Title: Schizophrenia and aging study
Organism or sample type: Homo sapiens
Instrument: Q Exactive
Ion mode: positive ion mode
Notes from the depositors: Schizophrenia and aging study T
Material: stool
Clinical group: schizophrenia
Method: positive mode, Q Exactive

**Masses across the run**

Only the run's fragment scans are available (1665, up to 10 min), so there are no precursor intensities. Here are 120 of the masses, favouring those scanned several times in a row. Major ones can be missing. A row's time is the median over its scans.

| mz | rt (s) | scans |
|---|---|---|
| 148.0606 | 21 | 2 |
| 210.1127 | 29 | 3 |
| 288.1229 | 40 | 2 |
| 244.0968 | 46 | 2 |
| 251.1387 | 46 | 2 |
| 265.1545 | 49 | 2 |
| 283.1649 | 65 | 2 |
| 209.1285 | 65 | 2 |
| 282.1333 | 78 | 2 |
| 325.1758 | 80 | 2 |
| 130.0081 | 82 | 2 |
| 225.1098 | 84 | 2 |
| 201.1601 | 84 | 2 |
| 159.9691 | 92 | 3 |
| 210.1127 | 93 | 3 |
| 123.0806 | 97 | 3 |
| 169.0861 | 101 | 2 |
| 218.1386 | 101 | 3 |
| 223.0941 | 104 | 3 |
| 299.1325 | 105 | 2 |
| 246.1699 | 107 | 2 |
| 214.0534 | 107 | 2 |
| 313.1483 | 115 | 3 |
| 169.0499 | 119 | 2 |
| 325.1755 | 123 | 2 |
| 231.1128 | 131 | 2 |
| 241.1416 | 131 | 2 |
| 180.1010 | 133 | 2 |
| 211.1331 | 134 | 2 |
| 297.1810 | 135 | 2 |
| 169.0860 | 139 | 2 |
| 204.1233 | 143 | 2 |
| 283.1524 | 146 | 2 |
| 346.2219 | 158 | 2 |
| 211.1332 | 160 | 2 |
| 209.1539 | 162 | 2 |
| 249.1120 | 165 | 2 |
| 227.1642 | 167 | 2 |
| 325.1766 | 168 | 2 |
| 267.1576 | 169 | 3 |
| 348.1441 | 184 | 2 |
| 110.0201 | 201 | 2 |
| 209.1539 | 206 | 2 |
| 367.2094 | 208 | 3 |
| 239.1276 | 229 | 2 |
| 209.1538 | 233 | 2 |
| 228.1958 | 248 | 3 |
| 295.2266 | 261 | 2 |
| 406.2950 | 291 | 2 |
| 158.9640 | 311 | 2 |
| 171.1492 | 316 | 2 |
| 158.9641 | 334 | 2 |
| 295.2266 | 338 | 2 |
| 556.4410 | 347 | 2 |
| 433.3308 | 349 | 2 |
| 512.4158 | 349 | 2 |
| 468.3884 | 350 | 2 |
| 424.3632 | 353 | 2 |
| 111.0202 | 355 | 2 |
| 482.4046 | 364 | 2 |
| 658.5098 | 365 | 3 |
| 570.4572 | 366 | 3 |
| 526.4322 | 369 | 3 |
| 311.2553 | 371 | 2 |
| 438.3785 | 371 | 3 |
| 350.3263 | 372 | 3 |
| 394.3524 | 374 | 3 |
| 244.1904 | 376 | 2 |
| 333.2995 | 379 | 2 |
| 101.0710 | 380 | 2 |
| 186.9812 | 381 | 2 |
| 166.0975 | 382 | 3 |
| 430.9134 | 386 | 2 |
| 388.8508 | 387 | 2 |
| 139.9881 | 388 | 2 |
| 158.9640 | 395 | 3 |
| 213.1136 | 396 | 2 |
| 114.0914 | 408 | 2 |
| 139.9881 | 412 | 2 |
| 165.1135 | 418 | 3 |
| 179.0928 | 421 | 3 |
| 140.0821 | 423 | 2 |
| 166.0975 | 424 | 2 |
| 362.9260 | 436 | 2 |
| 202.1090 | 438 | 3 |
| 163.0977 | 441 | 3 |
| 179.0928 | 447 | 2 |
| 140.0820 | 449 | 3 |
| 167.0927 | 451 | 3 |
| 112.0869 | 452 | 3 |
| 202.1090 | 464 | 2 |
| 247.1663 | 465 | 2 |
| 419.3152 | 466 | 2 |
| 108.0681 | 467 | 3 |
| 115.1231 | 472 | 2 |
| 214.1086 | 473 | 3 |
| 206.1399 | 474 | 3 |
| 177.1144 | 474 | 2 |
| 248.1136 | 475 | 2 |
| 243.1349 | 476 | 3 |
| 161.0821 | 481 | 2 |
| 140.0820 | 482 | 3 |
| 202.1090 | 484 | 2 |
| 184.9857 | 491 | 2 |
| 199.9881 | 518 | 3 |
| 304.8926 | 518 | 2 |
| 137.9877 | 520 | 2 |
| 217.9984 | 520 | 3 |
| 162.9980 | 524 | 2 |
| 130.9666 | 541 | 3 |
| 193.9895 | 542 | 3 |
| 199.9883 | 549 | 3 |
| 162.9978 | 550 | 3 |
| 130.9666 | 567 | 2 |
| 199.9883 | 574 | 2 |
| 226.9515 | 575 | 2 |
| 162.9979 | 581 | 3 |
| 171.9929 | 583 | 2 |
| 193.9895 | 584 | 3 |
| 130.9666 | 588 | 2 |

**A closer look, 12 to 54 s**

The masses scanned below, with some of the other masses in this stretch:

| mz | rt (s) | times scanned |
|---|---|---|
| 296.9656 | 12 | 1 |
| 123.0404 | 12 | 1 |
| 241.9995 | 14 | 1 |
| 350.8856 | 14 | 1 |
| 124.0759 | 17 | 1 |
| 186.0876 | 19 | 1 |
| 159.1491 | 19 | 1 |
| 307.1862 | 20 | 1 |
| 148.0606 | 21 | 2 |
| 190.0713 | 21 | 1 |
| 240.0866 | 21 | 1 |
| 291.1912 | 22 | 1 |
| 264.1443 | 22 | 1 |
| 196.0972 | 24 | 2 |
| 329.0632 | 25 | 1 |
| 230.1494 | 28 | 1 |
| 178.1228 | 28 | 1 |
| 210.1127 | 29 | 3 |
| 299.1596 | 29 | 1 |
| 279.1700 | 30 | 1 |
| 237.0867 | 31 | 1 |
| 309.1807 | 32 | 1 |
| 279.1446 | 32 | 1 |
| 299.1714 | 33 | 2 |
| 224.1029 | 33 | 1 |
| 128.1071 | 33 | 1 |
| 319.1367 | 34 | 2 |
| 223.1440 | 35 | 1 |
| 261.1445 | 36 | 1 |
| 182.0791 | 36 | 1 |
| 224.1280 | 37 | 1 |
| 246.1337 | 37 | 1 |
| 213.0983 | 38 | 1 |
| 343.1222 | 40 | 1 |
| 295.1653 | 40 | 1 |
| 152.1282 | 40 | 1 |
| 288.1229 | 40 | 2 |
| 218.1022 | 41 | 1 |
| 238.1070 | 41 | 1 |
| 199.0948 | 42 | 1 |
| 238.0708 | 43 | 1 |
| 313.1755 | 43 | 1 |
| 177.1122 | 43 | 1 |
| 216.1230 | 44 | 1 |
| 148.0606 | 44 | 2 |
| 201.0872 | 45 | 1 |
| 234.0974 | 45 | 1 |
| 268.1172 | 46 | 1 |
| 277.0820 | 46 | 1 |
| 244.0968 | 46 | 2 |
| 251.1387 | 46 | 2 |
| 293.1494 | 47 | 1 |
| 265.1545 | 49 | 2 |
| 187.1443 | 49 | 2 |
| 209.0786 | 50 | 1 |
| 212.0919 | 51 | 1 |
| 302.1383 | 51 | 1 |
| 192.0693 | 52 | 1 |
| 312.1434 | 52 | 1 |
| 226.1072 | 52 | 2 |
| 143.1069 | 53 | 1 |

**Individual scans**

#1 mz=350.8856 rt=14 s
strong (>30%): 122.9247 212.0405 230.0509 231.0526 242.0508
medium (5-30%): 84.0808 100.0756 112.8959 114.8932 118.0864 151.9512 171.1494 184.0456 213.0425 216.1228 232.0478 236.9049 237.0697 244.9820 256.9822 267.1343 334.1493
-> Likely inorganic or metal-containing ion. This scan alone may not settle the call. (p = 0.71)

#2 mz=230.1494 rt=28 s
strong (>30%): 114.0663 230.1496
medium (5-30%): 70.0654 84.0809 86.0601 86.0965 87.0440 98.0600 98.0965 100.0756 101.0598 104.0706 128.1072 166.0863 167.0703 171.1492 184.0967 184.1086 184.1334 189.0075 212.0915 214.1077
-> Tentative composition C10H20N3O3+. This spectrum alone may not be enough to confirm it. (p = 0.53).
Fragment ions: 70.0654 = C4H8N+; 84.0809 = C5H10N+; 86.0601 = C4H8NO+; 86.0965 = C5H12N+; 87.0440 = C4H7O2+; 98.0600 = C5H8NO+; 98.0965 = C6H12N+; 100.0756 = C5H10NO+; 101.0598 = C5H9O2+; 104.0706 = C4H10NO2+; 114.0663 = C4H8N3O+; 128.1072 = C7H14NO+; 166.0863 = C9H12NO2+; 171.1492 = C9H19N2O+ (CHNO2 lost); 184.0967 = C9H14NO3+ (CH6N2 lost); 184.1086 = C8H14N3O2+ (C2H6O lost); 230.1496 = precursor

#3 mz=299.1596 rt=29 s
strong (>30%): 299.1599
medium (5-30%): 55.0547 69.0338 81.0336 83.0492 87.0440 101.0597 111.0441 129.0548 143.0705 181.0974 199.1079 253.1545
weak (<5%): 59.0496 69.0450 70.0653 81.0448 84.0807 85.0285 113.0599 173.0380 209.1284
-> Tentative composition C14H23N2O5+. This scan alone may not settle the call. (p = 0.81).
Fragment ions: 55.0547 = C4H7+; 59.0496 = C3H7O+; 69.0338 = C4H5O+; 69.0450 = C3H5N2+; 70.0653 = C4H8N+; 81.0336 = C5H5O+; 81.0448 = C4H5N2+; 83.0492 = C5H7O+; 84.0807 = C5H10N+; 85.0285 = C4H5O2+; 87.0440 = C4H7O2+; 101.0597 = C5H9O2+; 111.0441 = C6H7O2+; 113.0599 = C6H9O2+; 129.0548 = C6H9O3+; 143.0705 = C7H11O3+; 181.0974 = C9H13N2O2+; 199.1079 = C9H15N2O3+; 209.1284 = C11H17N2O2+ (C3H6O3 lost); 253.1545 = C13H21N2O3+ (CH2O2 lost); 299.1599 = precursor

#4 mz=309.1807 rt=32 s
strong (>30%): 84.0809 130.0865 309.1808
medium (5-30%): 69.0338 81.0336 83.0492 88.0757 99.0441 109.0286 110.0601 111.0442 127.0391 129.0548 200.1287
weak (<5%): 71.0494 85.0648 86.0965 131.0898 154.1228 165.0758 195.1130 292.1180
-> Tentative composition C16H25N2O4+. (p = 0.81).
Fragment ions: 69.0338 = C4H5O+; 71.0494 = C4H7O+; 81.0336 = C5H5O+; 83.0492 = C5H7O+; 84.0809 = C5H10N+; 85.0648 = C5H9O+; 86.0965 = C5H12N+; 88.0757 = C4H10NO+; 99.0441 = C5H7O2+; 109.0286 = C6H5O2+; 110.0601 = C6H8NO+; 111.0442 = C6H7O2+; 127.0391 = C6H7O3+; 129.0548 = C6H9O3+; 130.0865 = C6H12NO2+; 154.1228 = C9H16NO+; 195.1130 = C10H15N2O2+; 200.1287 = C10H18NO3+; 309.1808 = precursor

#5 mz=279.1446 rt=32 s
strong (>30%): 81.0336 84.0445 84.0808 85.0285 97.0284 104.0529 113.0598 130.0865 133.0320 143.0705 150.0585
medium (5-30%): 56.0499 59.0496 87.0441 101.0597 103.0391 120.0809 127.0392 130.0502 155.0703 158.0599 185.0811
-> Low-mass fragments fit 143.0705 C7H11O3+, 130.0865 C6H12NO2+, 130.0502 C5H8NO3+, 120.0809 C8H10N+, 113.0598 C6H9O2+, 103.0391 C4H7O3+, 101.0597 C5H9O2+, 87.0441 C4H7O2+, 85.0285 C4H5O2+, 84.0808 C5H10N+, 84.0445 C4H6NO+, 59.0496 C3H7O+, 56.0499 C3H6N+. Possible markers: 120.0809 (phenylalanine immonium), 84.0808 (lysine or pipecolate immonium), 84.0445 (glutamate or glutamine fragment). Formula: undetermined. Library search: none.

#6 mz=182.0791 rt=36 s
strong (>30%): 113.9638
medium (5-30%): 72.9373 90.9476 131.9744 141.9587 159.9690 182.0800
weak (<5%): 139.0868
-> Tentative composition C7H13NNaO3+. Another ion of the same compound would help confirm this. Much of the strong signal is not assigned to this ion.

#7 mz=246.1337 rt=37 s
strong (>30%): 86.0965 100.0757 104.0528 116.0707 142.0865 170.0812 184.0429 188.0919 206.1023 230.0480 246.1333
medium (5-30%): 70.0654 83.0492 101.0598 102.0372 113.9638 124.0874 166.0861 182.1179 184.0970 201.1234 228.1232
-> C11H20NO5+; most likely C11H19NO5 as [M+H]+. No structure assigned. (p = 0.91).
Fragment ions: 70.0654 = C4H8N+; 83.0492 = C5H7O+; 86.0965 = C5H12N+; 100.0757 = C5H10NO+; 101.0598 = C5H9O2+; 116.0707 = C5H10NO2+; 142.0865 = C7H12NO2+; 166.0861 = C9H12NO2+; 170.0812 = C8H12NO3+ (C3H8O2 lost); 182.1179 = C10H16NO2+ (CH2O2 + H2O lost); 184.0970 = C9H14NO3+ (C2H6O2 lost); 188.0919 = C8H14NO4+ (C3H6O lost); 206.1023 = C8H16NO5+ (C3H4 lost); 228.1232 = C11H18NO4+ (H2O lost); 246.1333 = precursor

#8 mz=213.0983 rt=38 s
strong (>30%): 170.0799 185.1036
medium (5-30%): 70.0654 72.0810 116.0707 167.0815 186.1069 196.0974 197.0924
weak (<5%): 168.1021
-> C8H13N4O3+; most likely C8H12N4O3 as [M+H]+. No structure assigned. (p = 0.91).
Candidates for C8H12N4O3 [M+H]+, with the chance of each: CN(C=O)c1c(N)n(C)c(=O)n(C)c1=O 0.48; something else 0.52
Fragment ions: 70.0654 = C4H8N+; 72.0810 = C4H10N+; 116.0707 = C5H10NO2+ (C3H3N3O lost); 170.0799 = C6H10N4O2+•; 185.1036 = C7H13N4O2+ (CO lost)

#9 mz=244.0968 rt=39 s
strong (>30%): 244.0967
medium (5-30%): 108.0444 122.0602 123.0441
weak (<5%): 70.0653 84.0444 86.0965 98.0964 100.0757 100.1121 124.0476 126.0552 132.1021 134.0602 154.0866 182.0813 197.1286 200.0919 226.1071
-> C14H14NO3+; most likely C14H13NO3 as [M+H]+. No structure assigned. (p = 0.86).
Fragment ions: 70.0653 = C4H8N+; 84.0444 = C4H6NO+; 108.0444 = C6H6NO+; 122.0602 = C7H8NO+; 123.0441 = C7H7O2+; 126.0552 = C6H8NO2+; 134.0602 = C8H8NO+; 244.0967 = precursor

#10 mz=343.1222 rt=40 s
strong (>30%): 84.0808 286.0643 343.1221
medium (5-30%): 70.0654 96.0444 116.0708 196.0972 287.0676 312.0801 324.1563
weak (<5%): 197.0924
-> Tentatively CN1CCN(C2=Nc3ccccc3Nc3sc(C(=O)O)cc32)CC1 or a related isomer (C17H18N4O2S, [M+H]+). (p = 0.50).
Candidates for C17H18N4O2S [M+H]+, with the chance of each: CN1CCN(C2=Nc3ccccc3Nc3sc(C(=O)O)cc32)CC1 0.43; something else 0.57
Fragment ions: 70.0654 = C4H8N+; 84.0808 = C5H10N+; 96.0444 = C5H6NO+; 116.0708 = C5H10NO2+; 286.0643 = C14H12N3O2S+ (C3H7N lost); 312.0801 = C16H14N3O2S+ (CH5N lost); 343.1221 = precursor

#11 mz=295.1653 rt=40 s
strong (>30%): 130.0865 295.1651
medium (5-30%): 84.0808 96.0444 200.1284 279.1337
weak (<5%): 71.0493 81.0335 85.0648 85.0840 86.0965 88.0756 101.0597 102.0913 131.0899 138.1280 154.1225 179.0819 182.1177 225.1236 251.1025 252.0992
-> Ion formula C15H23N2O4+; adduct and structure open. (p = 0.92). Class: Carboxylic acids and derivatives.
Fragment ions: 71.0493 = C4H7O+; 81.0335 = C5H5O+; 84.0808 = C5H10N+; 85.0648 = C5H9O+; 86.0965 = C5H12N+; 88.0756 = C4H10NO+; 96.0444 = C5H6NO+; 101.0597 = C5H9O2+; 102.0913 = C5H12NO+; 130.0865 = C6H12NO2+; 138.1280 = C9H16N+; 154.1225 = C9H16NO+; 179.0819 = C9H11N2O2+; 182.1177 = C10H16NO2+; 200.1284 = C10H18NO3+ (C5H5NO lost); 225.1236 = C11H17N2O3+ (C4H6O lost); 251.1025 = C12H15N2O4+ (C3H8 lost); 279.1337 = C14H19N2O4+ (CH4 lost); 295.1651 = precursor

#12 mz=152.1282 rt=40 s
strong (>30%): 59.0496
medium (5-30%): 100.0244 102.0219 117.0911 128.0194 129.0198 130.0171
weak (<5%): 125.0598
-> C6H18NO3+; most likely C6H14O3 as [M+NH4]+. No structure assigned. (p = 0.95).
Candidates for C6H14O3 [M+NH4]+, with the chance of each: poly(propylene glycol) macromolecule, CC(O)COC(C)CO 0.11; 1,1'-oxydi-2-propanol, CC(O)COCC(C)O 0.07; something else 0.82
Fragment ions: 59.0496 = C3H7O+; 117.0911 = C6H13O2+ (H2O + NH3 lost)

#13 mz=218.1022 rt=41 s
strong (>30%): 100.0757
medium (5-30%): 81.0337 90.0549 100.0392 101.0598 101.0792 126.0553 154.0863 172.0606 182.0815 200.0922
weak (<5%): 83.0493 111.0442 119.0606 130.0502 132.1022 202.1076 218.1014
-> C9H16NO5+; most likely C9H15NO5 as [M+H]+. No structure assigned. (p = 0.98).
Fragment ions: 81.0337 = C5H5O+; 83.0493 = C5H7O+; 90.0549 = C3H8NO2+; 100.0392 = C4H6NO2+; 100.0757 = C5H10NO+; 101.0598 = C5H9O2+; 111.0442 = C6H7O2+; 126.0553 = C6H8NO2+ (C3H8O3 lost); 130.0502 = C5H8NO3+ (C4H8O2 lost); 132.1022 = C6H14NO2+ (C3H2O3 lost); 154.0863 = C8H12NO2+ (CH2O2 + H2O lost); 172.0606 = C7H10NO4+ (C2H6O lost); 182.0815 = C9H12NO3+ (2 H2O lost); 200.0922 = C9H14NO4+ (H2O lost); 218.1014 = precursor

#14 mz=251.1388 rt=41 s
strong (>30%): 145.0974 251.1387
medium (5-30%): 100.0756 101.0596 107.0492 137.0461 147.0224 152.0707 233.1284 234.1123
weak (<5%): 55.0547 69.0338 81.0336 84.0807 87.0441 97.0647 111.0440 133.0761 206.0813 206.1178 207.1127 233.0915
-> Ion formula C13H19N2O3+; adduct and structure open. (p = 0.98).
Fragment ions: 55.0547 = C4H7+; 69.0338 = C4H5O+; 81.0336 = C5H5O+; 84.0807 = C5H10N+; 87.0441 = C4H7O2+; 97.0647 = C6H9O+; 100.0756 = C5H10NO+; 101.0596 = C5H9O2+; 107.0492 = C7H7O+; 111.0440 = C6H7O2+; 133.0761 = C8H9N2+; 145.0974 = C6H13N2O2+; 152.0707 = C8H10NO2+ (C5H9NO lost); 206.0813 = C11H12NO3+ (C2H7N lost); 206.1178 = C12H16NO2+ (CH3NO lost); 207.1127 = C11H15N2O2+ (C2H4O lost); 233.1284 = C13H17N2O2+ (H2O lost); 234.1123 = C13H16NO3+ (NH3 lost); 251.1387 = precursor

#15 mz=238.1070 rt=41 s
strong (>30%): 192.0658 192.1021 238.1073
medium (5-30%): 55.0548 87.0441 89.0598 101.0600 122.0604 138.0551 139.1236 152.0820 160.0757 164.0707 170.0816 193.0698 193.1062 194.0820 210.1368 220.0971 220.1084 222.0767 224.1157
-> C12H16NO4+; most likely C12H15NO4 as [M+H]+. No structure assigned. (p = 0.90).
Fragment ions: 55.0548 = C4H7+; 87.0441 = C4H7O2+; 89.0598 = C4H9O2+; 101.0600 = C5H9O2+; 122.0604 = C7H8NO+; 138.0551 = C7H8NO2+; 160.0757 = C10H10NO+ (C2H6O3 lost); 164.0707 = C9H10NO2+ (C3H6O2 lost); 170.0816 = C8H12NO3+ (C4H4O lost); 192.0658 = C10H10NO3+ (C2H6O lost); 192.1021 = C11H14NO2+ (CH2O2 lost); 194.0820 = C10H12NO3+ (C2H4O lost); 220.0971 = C12H14NO3+ (H2O lost); 222.0767 = C11H12NO4+ (CH4 lost); 238.1073 = precursor

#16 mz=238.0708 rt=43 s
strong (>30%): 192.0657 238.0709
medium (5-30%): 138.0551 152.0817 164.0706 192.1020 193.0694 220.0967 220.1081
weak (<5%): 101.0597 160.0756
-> C11H12NO5+; most likely C11H11NO5 as [M+H]+. No structure assigned. (p = 0.93).
Fragment ions: 101.0597 = C5H9O2+; 138.0551 = C7H8NO2+; 160.0756 = C10H10NO+ (CH2O4 lost); 164.0706 = C9H10NO2+ (C2H2O3 lost); 192.0657 = C10H10NO3+ (CH2O2 lost); 238.0709 = precursor

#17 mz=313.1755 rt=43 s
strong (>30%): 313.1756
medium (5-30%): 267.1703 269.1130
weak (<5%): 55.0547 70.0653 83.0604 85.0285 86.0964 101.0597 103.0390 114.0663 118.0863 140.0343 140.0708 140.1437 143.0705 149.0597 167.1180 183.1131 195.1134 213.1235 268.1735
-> C15H25N2O5+; most likely C15H24N2O5 as [M+H]+. No structure assigned. (p = 0.78). Class: Carboxylic acids and derivatives.
Fragment ions: 55.0547 = C4H7+; 70.0653 = C4H8N+; 83.0604 = C4H7N2+; 85.0285 = C4H5O2+; 86.0964 = C5H12N+; 101.0597 = C5H9O2+; 103.0390 = C4H7O3+; 118.0863 = C5H12NO2+; 140.0343 = C6H6NO3+; 140.0708 = C7H10NO2+; 140.1437 = C9H18N+; 143.0705 = C7H11O3+; 149.0597 = C9H9O2+; 167.1180 = C9H15N2O+; 183.1131 = C9H15N2O2+; 195.1134 = C10H15N2O2+; 213.1235 = C10H17N2O3+; 267.1703 = C14H23N2O3+ (CH2O2 lost); 269.1130 = C12H17N2O5+ (C3H8 lost); 313.1756 = precursor

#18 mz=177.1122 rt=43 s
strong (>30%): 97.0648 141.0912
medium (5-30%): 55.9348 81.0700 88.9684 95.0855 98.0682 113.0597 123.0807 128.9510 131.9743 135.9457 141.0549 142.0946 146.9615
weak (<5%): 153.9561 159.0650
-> C8H17O4+; most likely C8H16O4 as [M+H]+. No structure assigned. (p = 0.93).
Candidates for C8H16O4 [M+H]+, with the chance of each: CC(O)C1(O)CCC(O)OC1C (in silico) 0.18; 2,3-Dihydropyrenophorolic acid, CC(O)CCC(O)CCC(=O)O 0.04; something else 0.78
Fragment ions: 81.0700 = C6H9+; 95.0855 = C7H11+; 97.0648 = C6H9O+; 113.0597 = C6H9O2+; 123.0807 = C8H11O+ (3 H2O lost); 141.0912 = C8H13O2+ (2 H2O lost)

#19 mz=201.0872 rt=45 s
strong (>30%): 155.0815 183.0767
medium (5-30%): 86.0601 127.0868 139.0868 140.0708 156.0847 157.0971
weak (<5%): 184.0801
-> C8H13N2O4+; most likely C8H12N2O4 as [M+H]+. No structure assigned. (p = 0.74).
Fragment ions: 86.0601 = C4H8NO+; 127.0868 = C6H11N2O+ (C2H2O3 lost); 139.0868 = C7H11N2O+ (CH2O3 lost); 140.0708 = C7H10NO2+ (CH3NO2 lost); 155.0815 = C7H11N2O2+ (CH2O2 lost); 157.0971 = C7H13N2O2+ (CO2 lost); 183.0767 = C8H11N2O3+ (H2O lost)

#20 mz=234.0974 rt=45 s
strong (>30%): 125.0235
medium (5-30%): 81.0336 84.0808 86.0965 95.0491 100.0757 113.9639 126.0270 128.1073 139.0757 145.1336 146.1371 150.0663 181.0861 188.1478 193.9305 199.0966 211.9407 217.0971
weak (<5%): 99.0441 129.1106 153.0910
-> C9H16NO6+; most likely C9H12O6 as [M+NH4]+. No structure assigned. This scan alone may not settle the call. (p = 0.80).
Candidates for C9H12O6 [M+NH4]+, with the chance of each: O=C(O)c1ccc(COCC(O)CO)o1 (in silico) 0.07; O=C(OCC(O)CO)c1ccc(CO)o1 (in silico) 0.03; something else 0.90
Fragment ions: 81.0336 = C5H5O+; 95.0491 = C6H7O+; 99.0441 = C5H7O2+; 125.0235 = C6H5O3+; 139.0757 = C8H11O2+ (CH5NO4 lost)

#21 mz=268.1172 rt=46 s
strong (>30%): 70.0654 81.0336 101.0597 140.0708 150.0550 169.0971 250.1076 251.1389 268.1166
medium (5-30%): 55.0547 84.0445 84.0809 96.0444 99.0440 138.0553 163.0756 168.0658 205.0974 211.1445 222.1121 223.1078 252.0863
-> Mass differences fit H2O to 250.1076, CH2O2 to 222.1121. Formula candidates: C13H18NO5+, score 0.76. If right, neutral C13H17NO5, [M+H]+. Assuming C13H18NO5+: assigned ions: 252.0863 C12H14NO5+, 250.1076 C13H16NO4+, 222.1121 C12H16NO3+, 168.0658 C8H10NO3+, 163.0756 C10H11O2+, 150.0550 C8H8NO2+, 140.0708 C7H10NO2+, 138.0553 C7H8NO2+, 101.0597 C5H9O2+, 99.0440 C5H7O2+, 96.0444 C5H6NO+, 84.0809 C5H10N+, 84.0445 C4H6NO+, 81.0336 C5H5O+, 70.0654 C4H8N+, 55.0547 C4H7+. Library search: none.

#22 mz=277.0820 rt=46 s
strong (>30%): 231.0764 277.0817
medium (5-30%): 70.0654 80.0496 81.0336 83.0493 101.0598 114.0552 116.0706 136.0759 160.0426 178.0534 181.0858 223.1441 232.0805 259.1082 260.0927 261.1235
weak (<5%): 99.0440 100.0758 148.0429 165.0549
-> Level 4: C13H12N2O5 | [M+H]+.
Fragment ions: 70.0654 = C4H8N+; 80.0496 = C5H6N+; 81.0336 = C5H5O+; 83.0493 = C5H7O+; 99.0440 = C5H7O2+; 101.0598 = C5H9O2+; 114.0552 = C5H8NO2+; 136.0759 = C8H10NO+; 165.0549 = C9H9O3+; 181.0858 = C10H13O3+ (C3N2O2 lost); 231.0764 = C12H11N2O3+ (CH2O2 lost); 277.0817 = precursor

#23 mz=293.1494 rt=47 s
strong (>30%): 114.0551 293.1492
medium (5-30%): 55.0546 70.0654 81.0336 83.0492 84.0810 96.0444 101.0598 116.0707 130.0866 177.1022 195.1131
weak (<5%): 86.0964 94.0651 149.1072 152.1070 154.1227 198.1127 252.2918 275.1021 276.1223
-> Tentative composition C15H21N2O4+. (p = 0.63).
Fragment ions: 55.0546 = C4H7+; 70.0654 = C4H8N+; 81.0336 = C5H5O+; 83.0492 = C5H7O+; 84.0810 = C5H10N+; 86.0964 = C5H12N+; 94.0651 = C6H8N+; 96.0444 = C5H6NO+; 101.0598 = C5H9O2+; 114.0551 = C5H8NO2+; 116.0707 = C5H10NO2+; 130.0866 = C6H12NO2+; 149.1072 = C9H13N2+; 152.1070 = C9H14NO+; 154.1227 = C9H16NO+; 177.1022 = C10H13N2O+; 195.1131 = C10H15N2O2+ (C5H6O2 lost); 198.1127 = C10H16NO3+ (C5H5NO lost); 276.1223 = C15H18NO4+ (NH3 lost); 293.1492 = precursor

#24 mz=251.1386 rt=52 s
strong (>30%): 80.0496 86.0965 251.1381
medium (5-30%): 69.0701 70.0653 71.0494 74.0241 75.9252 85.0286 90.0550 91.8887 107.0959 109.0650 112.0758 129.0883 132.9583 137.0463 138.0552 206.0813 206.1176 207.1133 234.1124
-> Ion formula C13H19N2O3+; adduct and structure open. (p = 0.98).
Candidates, with the chance of each: 1-BCP, O=C(c1ccc2c(c1)OCO2)N1CCCCC1 as [M+NH4]+ 0.16; 6-amino-N-(1,3-benzodioxol-5-yl)hexanamide, NCCCCCC(=O)Nc1ccc2c(c1)OCO2 as [M+H]+ 0.13; 2-amino-N-(1,3-benzodioxol-5-yl)-3-methylpentanamide, CCC(C)C(N)C(=O)Nc1ccc2c(c1)OCO2 as [M+H]+ 0.05; something else 0.66
Fragment ions: 69.0701 = C5H9+; 70.0653 = C4H8N+; 71.0494 = C4H7O+; 74.0241 = C2H4NO2+; 80.0496 = C5H6N+; 85.0286 = C4H5O2+; 86.0965 = C5H12N+; 90.0550 = C3H8NO2+; 109.0650 = C7H9O+; 112.0758 = C6H10NO+; 137.0463 = C7H7NO2+•; 138.0552 = C7H8NO2+; 206.0813 = C11H12NO3+ (C2H7N lost); 206.1176 = C12H16NO2+ (CH3NO lost); 207.1133 = C11H15N2O2+ (C2H4O lost); 234.1124 = C13H16NO3+ (NH3 lost); 251.1381 = precursor

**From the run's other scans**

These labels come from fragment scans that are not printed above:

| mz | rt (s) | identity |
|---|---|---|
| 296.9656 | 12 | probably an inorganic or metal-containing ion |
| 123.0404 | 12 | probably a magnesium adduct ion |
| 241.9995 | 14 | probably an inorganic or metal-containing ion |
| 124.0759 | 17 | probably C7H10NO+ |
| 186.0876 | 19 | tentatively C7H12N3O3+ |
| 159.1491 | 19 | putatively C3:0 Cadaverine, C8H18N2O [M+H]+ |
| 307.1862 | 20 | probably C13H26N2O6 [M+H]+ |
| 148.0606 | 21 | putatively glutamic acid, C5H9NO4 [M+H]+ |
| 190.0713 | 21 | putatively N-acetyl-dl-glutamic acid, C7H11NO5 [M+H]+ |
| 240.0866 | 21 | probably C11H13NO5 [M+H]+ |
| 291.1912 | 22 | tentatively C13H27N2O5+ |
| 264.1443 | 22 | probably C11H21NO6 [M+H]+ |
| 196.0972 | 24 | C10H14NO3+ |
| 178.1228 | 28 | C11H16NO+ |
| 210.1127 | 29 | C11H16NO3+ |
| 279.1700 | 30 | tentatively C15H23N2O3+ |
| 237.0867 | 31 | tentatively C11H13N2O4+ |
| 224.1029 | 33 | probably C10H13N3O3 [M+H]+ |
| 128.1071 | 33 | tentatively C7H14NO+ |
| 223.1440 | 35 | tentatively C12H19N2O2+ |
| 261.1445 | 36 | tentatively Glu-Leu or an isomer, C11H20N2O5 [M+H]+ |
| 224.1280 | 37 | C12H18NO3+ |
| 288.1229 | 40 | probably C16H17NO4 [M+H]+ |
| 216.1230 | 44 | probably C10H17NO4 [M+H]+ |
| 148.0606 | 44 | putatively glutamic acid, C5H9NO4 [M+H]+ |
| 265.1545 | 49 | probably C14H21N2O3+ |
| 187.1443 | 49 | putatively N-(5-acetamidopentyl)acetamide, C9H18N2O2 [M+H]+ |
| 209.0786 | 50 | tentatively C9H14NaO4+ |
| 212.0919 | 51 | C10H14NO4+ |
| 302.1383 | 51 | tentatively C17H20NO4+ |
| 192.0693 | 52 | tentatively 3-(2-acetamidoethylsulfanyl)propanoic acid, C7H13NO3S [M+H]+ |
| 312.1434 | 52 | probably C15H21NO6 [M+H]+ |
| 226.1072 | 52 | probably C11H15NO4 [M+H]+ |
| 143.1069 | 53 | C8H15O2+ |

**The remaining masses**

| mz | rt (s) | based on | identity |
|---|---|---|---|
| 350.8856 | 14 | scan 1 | probably an inorganic or metal-containing ion |
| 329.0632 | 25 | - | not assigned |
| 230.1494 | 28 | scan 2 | tentatively C10H20N3O3+ |
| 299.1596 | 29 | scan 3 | tentatively C14H23N2O5+ |
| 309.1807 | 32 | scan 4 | tentatively C16H25N2O4+ |
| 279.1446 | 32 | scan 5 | not assigned |
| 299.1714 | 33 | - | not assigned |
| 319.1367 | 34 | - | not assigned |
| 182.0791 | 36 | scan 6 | tentatively C7H13NNaO3+ (the spectrum may be mixed) |
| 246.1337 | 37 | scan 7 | probably C11H19NO5 [M+H]+ |
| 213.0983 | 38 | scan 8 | probably C8H12N4O3 [M+H]+ |
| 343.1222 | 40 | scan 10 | tentatively CN1CCN(C2=Nc3ccccc3Nc3sc(C(=O)O)cc32)CC1 or an isomer, C17H18N4O2S [M+H]+ |
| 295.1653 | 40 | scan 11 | C15H23N2O4+ |
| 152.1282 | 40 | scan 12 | probably C6H14O3 [M+NH4]+ |
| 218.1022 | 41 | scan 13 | probably C9H15NO5 [M+H]+ |
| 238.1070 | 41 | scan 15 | probably C12H15NO4 [M+H]+ |
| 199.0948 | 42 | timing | probably [M+Na]+ of the molecule that gives 177.1122 (C8H16O4) |
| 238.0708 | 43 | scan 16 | probably C11H11NO5 [M+H]+ |
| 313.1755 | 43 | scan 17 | probably C15H24N2O5 [M+H]+ |
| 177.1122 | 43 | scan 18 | probably C8H16O4 [M+H]+ |
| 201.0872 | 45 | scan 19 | probably C8H12N2O4 [M+H]+ |
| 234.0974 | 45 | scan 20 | probably C9H12O6 [M+NH4]+ |
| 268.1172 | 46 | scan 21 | not assigned |
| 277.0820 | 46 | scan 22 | probably C13H12N2O5 [M+H]+ |
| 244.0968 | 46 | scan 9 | probably C14H13NO3 [M+H]+ |
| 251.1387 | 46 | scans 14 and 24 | C13H19N2O3+ |
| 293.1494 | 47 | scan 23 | tentatively C15H21N2O4+ |

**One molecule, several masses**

- At 43 s, 2 masses probably come from one molecule, C8H16O4: 177.1122 [M+H]+ and 199.0948 [M+Na]+.